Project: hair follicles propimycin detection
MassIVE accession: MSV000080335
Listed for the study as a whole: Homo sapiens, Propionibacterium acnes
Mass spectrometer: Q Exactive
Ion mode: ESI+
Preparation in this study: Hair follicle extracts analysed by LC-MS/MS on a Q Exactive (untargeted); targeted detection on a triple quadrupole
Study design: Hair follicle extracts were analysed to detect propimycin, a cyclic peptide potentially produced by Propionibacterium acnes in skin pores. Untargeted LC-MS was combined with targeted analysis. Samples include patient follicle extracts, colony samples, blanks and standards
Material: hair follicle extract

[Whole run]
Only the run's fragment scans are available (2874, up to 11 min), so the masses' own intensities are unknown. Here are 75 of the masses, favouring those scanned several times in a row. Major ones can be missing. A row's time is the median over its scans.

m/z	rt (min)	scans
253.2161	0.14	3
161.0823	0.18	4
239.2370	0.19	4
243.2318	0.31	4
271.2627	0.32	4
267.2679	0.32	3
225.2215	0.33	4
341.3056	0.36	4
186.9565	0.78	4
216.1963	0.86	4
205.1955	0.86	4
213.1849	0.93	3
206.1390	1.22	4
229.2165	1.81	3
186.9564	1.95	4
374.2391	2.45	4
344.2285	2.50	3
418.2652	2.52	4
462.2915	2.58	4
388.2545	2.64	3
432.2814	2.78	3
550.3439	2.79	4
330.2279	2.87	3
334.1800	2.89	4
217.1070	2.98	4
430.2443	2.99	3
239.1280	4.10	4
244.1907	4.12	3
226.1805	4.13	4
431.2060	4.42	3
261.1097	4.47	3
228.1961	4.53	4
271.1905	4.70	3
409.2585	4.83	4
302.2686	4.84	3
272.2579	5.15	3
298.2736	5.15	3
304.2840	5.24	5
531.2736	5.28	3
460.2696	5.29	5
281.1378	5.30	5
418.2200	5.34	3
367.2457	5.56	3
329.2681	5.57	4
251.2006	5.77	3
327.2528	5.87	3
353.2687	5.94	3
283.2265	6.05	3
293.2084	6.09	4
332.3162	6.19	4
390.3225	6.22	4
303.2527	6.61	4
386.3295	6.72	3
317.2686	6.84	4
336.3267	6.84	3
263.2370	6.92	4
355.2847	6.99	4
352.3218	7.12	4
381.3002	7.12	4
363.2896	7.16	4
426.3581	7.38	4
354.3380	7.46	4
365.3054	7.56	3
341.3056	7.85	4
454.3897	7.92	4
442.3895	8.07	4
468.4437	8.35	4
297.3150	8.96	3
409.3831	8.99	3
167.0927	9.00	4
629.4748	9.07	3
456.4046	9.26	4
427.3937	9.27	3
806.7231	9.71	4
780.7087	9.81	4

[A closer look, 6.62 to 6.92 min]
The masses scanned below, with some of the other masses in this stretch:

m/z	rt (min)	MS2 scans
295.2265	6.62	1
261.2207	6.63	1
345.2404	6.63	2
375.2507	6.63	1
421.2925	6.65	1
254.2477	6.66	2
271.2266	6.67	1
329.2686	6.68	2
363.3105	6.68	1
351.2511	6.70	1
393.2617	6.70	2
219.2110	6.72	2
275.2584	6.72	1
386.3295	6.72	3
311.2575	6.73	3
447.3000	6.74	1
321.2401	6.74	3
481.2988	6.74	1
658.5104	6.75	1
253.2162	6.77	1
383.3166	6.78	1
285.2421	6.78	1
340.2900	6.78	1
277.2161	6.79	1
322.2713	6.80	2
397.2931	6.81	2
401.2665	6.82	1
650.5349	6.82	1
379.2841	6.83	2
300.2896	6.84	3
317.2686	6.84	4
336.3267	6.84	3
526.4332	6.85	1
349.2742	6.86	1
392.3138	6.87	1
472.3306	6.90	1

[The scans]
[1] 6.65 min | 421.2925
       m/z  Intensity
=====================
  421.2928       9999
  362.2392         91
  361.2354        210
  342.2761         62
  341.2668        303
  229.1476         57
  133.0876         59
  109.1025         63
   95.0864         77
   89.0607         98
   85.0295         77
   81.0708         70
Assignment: Small ions: 95.0864 C7H11+, 89.0607 C4H9O2+, 81.0708 C6H9+. Often a marker: 89.0607 (polyethylene glycol unit); isomers are possible. Tentative formulas, best first: C25H41O5+, score 0.12.

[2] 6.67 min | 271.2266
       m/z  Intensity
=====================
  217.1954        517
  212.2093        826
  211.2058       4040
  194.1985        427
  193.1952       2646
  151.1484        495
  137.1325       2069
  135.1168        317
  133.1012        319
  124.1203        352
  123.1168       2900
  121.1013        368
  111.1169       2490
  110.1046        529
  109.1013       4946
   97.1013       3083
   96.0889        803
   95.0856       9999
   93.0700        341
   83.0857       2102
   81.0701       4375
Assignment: Likely formula C16H30O3 ([M+H]+, ion C16H31O3+). Estimated probability 0.88.
Fragment ions: 81.0701 C6H9+; 83.0857 C6H11+; 95.0856 C7H11+; 97.1013 C7H13+; 109.1013 C8H13+; 111.1169 C8H15+; 137.1325 C10H17+; 151.1484 C11H19+; 193.1952 C14H25+; 211.2058 C14H27O+; 217.1954 C16H25+

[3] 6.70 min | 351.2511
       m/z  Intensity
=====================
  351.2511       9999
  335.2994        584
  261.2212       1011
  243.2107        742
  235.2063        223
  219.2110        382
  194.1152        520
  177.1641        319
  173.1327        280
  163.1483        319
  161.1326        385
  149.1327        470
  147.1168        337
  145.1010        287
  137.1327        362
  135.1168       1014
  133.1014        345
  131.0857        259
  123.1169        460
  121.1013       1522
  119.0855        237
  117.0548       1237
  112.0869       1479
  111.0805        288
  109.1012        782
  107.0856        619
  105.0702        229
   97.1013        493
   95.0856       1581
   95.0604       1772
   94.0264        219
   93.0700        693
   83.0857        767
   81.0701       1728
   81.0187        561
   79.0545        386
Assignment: The ion is C19H36NaO4+. Estimated probability 0.97. Class: Glycerolipids. Another ion of the same compound would help confirm this.
Fragment ions: 79.0545 C6H7+; 81.0701 C6H9+; 83.0857 C6H11+; 93.0700 C7H9+; 95.0856 C7H11+; 97.1013 C7H13+; 105.0702 C8H9+; 107.0856 C8H11+; 109.1012 C8H13+; 111.0805 C7H11O+; 117.0548 C5H9O3+; 119.0855 C9H11+; 131.0857 C10H11+; 133.1014 C10H13+; 137.1327 C10H17+; 145.1010 C11H13+; 147.1168 C11H15+; 161.1326 C12H17+; 163.1483 C12H19+; 173.1327 C13H17+; 177.1641 C13H21+; 219.2110 C16H27+; 235.2063 C16H27O+; 243.2107 C18H27+; 261.2212 C18H29O+; 351.2511 C19H36NaO4+ (precursor)

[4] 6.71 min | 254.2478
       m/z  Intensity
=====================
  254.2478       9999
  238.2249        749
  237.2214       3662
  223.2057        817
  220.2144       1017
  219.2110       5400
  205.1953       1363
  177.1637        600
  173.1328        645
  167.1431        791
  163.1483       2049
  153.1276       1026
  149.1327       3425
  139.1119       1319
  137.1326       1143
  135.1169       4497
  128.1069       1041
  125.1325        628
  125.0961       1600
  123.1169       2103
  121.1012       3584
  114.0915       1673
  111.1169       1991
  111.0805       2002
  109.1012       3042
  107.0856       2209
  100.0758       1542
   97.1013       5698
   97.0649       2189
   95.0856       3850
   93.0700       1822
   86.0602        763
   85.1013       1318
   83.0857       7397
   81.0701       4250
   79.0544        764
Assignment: Likely formula C16H31NO ([M+H]+, ion C16H32NO+). Estimated probability 0.73.
Fragment ions: 79.0544 C6H7+; 81.0701 C6H9+; 83.0857 C6H11+; 85.1013 C6H13+; 86.0602 C4H8NO+; 93.0700 C7H9+; 95.0856 C7H11+; 97.0649 C6H9O+; 97.1013 C7H13+; 100.0758 C5H10NO+; 107.0856 C8H11+; 109.1012 C8H13+; 111.0805 C7H11O+; 111.1169 C8H15+; 114.0915 C6H12NO+; 125.0961 C8H13O+; 125.1325 C9H17+; 128.1069 C7H14NO+; 137.1326 C10H17+; 139.1119 C9H15O+; 153.1276 C10H17O+; 167.1431 C11H19O+; 177.1637 C13H21+; 205.1953 C15H25+; 219.2110 C16H27+; 223.2057 C15H27O+; 237.2214 C16H29O+; 254.2478 C16H32NO+ (precursor)

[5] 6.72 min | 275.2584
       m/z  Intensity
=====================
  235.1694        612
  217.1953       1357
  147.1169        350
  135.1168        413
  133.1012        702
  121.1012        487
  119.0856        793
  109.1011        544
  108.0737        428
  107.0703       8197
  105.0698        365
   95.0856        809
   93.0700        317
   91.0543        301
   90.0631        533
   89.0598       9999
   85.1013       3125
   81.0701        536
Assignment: [M+H]+ of C16H34O3; probably 2-(2-dodecoxyethoxy)ethanol, CCCCCCCCCCCCOCCOCCO or a near isomer. Estimated probability 0.72. Class: Organooxygen compounds.
Fragment ions: 81.0701 C6H9+; 85.1013 C6H13+; 95.0856 C7H11+; 107.0703 C4H11O3+; 109.1011 C8H13+

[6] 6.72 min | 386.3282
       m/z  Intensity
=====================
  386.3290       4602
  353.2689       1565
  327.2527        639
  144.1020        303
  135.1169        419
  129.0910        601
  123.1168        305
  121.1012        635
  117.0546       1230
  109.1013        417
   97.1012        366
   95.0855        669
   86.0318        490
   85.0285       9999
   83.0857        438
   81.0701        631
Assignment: CAR 15:0, C22H43NO4, [M+H]+; acylcarnitine by its class-specific fragments.
Fragment ions: 81.0701 C6H9+; 83.0857 C6H11+; 85.0285 C4H5O2+; 95.0855 C7H11+; 109.1013 C8H13+; 117.0546 C5H9O3+; 129.0910 C7H13O2+; 327.2527 C19H35O4+; 386.3290 C22H44NO4+ (precursor)

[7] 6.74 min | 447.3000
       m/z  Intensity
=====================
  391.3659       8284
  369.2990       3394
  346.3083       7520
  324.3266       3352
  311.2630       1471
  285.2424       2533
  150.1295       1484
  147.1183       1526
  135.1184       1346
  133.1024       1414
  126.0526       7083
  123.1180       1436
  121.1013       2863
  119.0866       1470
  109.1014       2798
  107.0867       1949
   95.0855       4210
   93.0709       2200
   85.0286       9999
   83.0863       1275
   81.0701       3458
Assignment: Small ions: 109.1014 C8H13+, 95.0855 C7H11+, 93.0709 C7H9+, 85.0286 C4H5O2+, 83.0863 C6H11+, 81.0701 C6H9+.

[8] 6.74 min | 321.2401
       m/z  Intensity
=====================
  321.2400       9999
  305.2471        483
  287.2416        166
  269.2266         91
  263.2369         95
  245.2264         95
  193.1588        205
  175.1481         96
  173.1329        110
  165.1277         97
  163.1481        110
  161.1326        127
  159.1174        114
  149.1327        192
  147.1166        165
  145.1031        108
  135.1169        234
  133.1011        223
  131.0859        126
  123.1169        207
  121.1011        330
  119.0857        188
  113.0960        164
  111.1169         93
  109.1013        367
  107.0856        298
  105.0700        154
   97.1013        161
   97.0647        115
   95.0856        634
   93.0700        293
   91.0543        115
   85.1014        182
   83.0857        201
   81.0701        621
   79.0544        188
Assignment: Best ion formula, uncertain: C18H34NaO3+. Estimated probability 0.89.
Fragment ions: 79.0544 C6H7+; 81.0701 C6H9+; 83.0857 C6H11+; 85.1014 C6H13+; 91.0543 C7H7+; 93.0700 C7H9+; 95.0856 C7H11+; 97.0647 C6H9O+; 97.1013 C7H13+; 105.0700 C8H9+; 107.0856 C8H11+; 109.1013 C8H13+; 111.1169 C8H15+; 113.0960 C7H13O+; 119.0857 C9H11+; 131.0859 C10H11+; 133.1011 C10H13+; 147.1166 C11H15+; 159.1174 C12H15+; 161.1326 C12H17+; 163.1481 C12H19+; 165.1277 C11H17O+; 173.1329 C13H17+; 175.1481 C13H19+; 193.1588 C13H21O+; 245.2264 C18H29+; 263.2369 C18H31O+; 321.2400 C18H34NaO3+ (precursor)

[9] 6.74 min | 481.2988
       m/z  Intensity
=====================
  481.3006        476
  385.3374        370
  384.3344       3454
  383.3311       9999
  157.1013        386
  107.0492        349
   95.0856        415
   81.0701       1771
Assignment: [M+H]+ of C27H44O5S; a weak lead is CC(C)CCCC(C)C1CCC2C3C(=O)C=C4CC(OS(=O)(=O)O)CCC4(C)C3CCC12C or something close to it. Estimated probability 0.51. Class: Steroids and steroid derivatives.
Fragment ions: 81.0701 C6H9+; 95.0856 C7H11+; 383.3311 C27H43O+; 481.3006 C27H45O5S+ (precursor)
Candidates for C27H44O5S [M+H]+, with the chance of each: 37% CC(C)CCCC(C)C1CCC2C3C(=O)C=C4CC(OS(=O)(=O)O)CCC4(C)C3CCC12C; 3% CC(C)CCCC(C)C1CCC2C3CC(=O)C4=CC(OS(=O)(=O)O)CCC4(C)C3CCC12C (in silico); 60% other

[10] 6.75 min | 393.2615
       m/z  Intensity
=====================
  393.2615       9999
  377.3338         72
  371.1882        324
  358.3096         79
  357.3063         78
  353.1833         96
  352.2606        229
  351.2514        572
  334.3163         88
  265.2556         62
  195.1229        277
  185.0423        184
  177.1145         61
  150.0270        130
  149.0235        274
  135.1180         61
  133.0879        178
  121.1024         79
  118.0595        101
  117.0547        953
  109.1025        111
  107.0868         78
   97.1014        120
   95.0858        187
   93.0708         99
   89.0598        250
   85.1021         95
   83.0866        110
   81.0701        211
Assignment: Mass differences fit C2H2O to 351.2514. Small ions: 117.0547 C5H9O3+, 97.1014 C7H13+, 95.0858 C7H11+, 93.0708 C7H9+, 89.0598 C4H9O2+, 85.1021 C6H13+, 81.0701 C6H9+. Often a marker: 89.0598 (polyethylene glycol unit); isomers are possible.

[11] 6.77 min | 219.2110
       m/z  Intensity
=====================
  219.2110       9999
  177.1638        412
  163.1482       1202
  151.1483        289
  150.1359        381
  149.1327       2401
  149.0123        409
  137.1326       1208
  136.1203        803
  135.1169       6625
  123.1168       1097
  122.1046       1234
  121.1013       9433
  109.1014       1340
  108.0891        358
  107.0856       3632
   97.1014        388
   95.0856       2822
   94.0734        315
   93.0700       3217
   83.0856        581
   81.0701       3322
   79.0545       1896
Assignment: The ion is C16H27+. May be an in-source fragment. Estimated probability 1.00.
Fragment ions: 79.0545 C6H7+; 81.0701 C6H9+; 83.0856 C6H11+; 93.0700 C7H9+; 95.0856 C7H11+; 97.1014 C7H13+; 107.0856 C8H11+; 109.1014 C8H13+; 137.1326 C10H17+; 163.1482 C12H19+; 177.1638 C13H21+; 219.2110 C16H27+ (precursor)

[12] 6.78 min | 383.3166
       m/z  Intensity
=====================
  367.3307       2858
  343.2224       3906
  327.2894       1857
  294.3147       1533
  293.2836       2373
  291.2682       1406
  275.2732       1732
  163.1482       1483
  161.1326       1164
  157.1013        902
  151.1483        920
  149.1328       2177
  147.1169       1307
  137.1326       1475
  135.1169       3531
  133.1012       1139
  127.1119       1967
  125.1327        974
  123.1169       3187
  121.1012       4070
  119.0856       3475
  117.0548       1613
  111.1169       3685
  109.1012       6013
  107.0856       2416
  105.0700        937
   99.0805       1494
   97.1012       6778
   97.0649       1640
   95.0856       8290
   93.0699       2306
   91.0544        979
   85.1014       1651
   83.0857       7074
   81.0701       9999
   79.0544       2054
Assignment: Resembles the [M+H]+ spectrum of MG 18:2 (m/z 355.2843); the precursor differs by +C2H4. That gives C23H42O4 ([M+H]+). The link is tentative.
Fragment ions: 79.0544 C6H7+; 81.0701 C6H9+; 83.0857 C6H11+; 85.1014 C6H13+; 91.0544 C7H7+; 93.0699 C7H9+; 95.0856 C7H11+; 97.0649 C6H9O+; 97.1012 C7H13+; 99.0805 C6H11O+; 105.0700 C8H9+; 107.0856 C8H11+; 109.1012 C8H13+; 111.1169 C8H15+; 119.0856 C9H11+; 125.1327 C9H17+; 127.1119 C8H15O+; 133.1012 C10H13+; 137.1326 C10H17+; 147.1169 C11H15+; 151.1483 C11H19+; 161.1326 C12H17+; 163.1482 C12H19+; 291.2682 C20H35O+

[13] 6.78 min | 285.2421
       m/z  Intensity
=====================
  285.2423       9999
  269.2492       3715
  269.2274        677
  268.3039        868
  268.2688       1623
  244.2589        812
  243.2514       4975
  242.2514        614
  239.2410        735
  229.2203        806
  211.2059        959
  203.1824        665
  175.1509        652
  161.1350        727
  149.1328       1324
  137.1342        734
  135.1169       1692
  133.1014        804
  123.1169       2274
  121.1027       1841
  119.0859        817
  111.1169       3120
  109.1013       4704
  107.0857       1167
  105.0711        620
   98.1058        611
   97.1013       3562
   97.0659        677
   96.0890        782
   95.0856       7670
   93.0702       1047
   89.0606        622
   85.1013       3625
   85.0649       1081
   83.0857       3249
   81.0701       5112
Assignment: Tentatively the lipid MG 14:0 (C17H34O4, [M+H-H2O]+). Estimated probability 0.63.
Fragment ions: 81.0701 C6H9+; 83.0857 C6H11+; 85.0649 C5H9O+; 85.1013 C6H13+; 93.0702 C7H9+; 95.0856 C7H11+; 97.1013 C7H13+; 107.0857 C8H11+; 109.1013 C8H13+; 111.1169 C8H15+; 119.0859 C9H11+; 133.1014 C10H13+; 211.2059 C14H27O+; 285.2423 C17H33O3+ (precursor)

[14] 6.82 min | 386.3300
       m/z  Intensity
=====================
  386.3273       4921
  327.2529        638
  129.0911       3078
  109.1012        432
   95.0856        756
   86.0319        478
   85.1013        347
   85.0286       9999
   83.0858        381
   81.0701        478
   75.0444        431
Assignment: Small ions: 95.0856 C7H11+, 85.0286 C4H5O2+.

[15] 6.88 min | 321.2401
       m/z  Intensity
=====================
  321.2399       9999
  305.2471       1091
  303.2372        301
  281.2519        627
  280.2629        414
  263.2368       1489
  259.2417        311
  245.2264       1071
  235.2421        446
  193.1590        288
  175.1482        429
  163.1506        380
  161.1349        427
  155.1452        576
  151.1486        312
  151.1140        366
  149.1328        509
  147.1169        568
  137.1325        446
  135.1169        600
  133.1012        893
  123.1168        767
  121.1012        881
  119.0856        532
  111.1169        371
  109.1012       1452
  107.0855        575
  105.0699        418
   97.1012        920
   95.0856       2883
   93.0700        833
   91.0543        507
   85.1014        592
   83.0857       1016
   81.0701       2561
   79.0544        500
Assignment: Likely formula C18H34O3 ([M+Na]+, ion C18H34NaO3+). Another ion of the same compound would help confirm this. Estimated probability 0.74.
Fragment ions: 79.0544 C6H7+; 81.0701 C6H9+; 83.0857 C6H11+; 85.1014 C6H13+; 91.0543 C7H7+; 93.0700 C7H9+; 95.0856 C7H11+; 97.1012 C7H13+; 105.0699 C8H9+; 107.0855 C8H11+; 109.1012 C8H13+; 111.1169 C8H15+; 119.0856 C9H11+; 133.1012 C10H13+; 137.1325 C10H17+; 147.1169 C11H15+; 151.1486 C11H19+; 175.1482 C13H19+; 193.1590 C13H21O+; 235.2421 C17H31+; 245.2264 C18H29+; 263.2368 C18H31O+; 321.2399 C18H34NaO3+ (precursor)

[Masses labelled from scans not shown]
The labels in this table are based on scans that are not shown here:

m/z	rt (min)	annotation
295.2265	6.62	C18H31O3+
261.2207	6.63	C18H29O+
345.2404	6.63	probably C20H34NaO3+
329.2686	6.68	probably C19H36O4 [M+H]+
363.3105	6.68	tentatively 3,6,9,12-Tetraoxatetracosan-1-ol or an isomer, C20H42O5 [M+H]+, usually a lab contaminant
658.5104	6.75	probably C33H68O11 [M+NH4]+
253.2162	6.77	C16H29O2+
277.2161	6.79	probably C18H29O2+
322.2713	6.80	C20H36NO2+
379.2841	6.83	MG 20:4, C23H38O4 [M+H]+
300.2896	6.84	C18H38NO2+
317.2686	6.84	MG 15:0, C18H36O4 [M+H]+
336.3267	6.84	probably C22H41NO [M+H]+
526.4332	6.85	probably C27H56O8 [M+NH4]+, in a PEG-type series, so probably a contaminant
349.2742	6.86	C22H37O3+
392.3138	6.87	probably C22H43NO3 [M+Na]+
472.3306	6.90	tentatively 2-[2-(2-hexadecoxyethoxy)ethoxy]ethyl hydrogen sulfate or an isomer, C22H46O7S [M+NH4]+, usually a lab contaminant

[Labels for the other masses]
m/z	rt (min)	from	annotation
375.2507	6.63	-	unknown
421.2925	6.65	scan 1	unknown
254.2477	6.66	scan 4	probably C16H31NO [M+H]+
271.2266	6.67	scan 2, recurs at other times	probably C16H30O3 [M+H]+ (perhaps background, or a peak's tail)
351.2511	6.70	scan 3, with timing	probably [M+Na]+ of the molecule that gives 329.2686 (C19H36O4)
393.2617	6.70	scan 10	unknown
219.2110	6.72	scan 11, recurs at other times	C16H27+ (perhaps background, or a peak's tail)
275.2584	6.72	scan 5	likely 2-(2-dodecoxyethoxy)ethanol or an isomer, C16H34O3 [M+H]+, usually a lab contaminant
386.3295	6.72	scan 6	CAR 15:0, C22H43NO4 [M+H]+
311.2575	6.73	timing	probably [M+H-H2O]+ of the molecule that gives 329.2686 (C19H36O4)
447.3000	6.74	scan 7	unknown
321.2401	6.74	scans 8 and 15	probably C18H34O3 [M+Na]+
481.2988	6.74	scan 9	tentatively CC(C)CCCC(C)C1CCC2C3C(=O)C=C4CC(OS(=O)(=O)O)CCC4(C)C3CCC12C or an isomer, C27H44O5S [M+H]+
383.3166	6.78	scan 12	probably C23H42O4 [M+H]+
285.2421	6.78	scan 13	tentatively MG 14:0, C17H34O4 [M+H-H2O]+
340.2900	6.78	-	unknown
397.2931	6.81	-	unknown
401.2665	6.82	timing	probably [M+Na]+ of the molecule that gives 379.2841 (MG 20:4)
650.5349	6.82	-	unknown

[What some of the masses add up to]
- At 6.68 min, 3 masses probably come from one molecule, C19H36O4: 329.2686 [M+H]+, 351.2511 [M+Na]+ and 311.2575 [M+H-H2O]+.
- At 6.83 min, 2 masses probably come from one molecule, MG 20:4 (C23H38O4): 379.2841 [M+H]+ and 401.2665 [M+Na]+.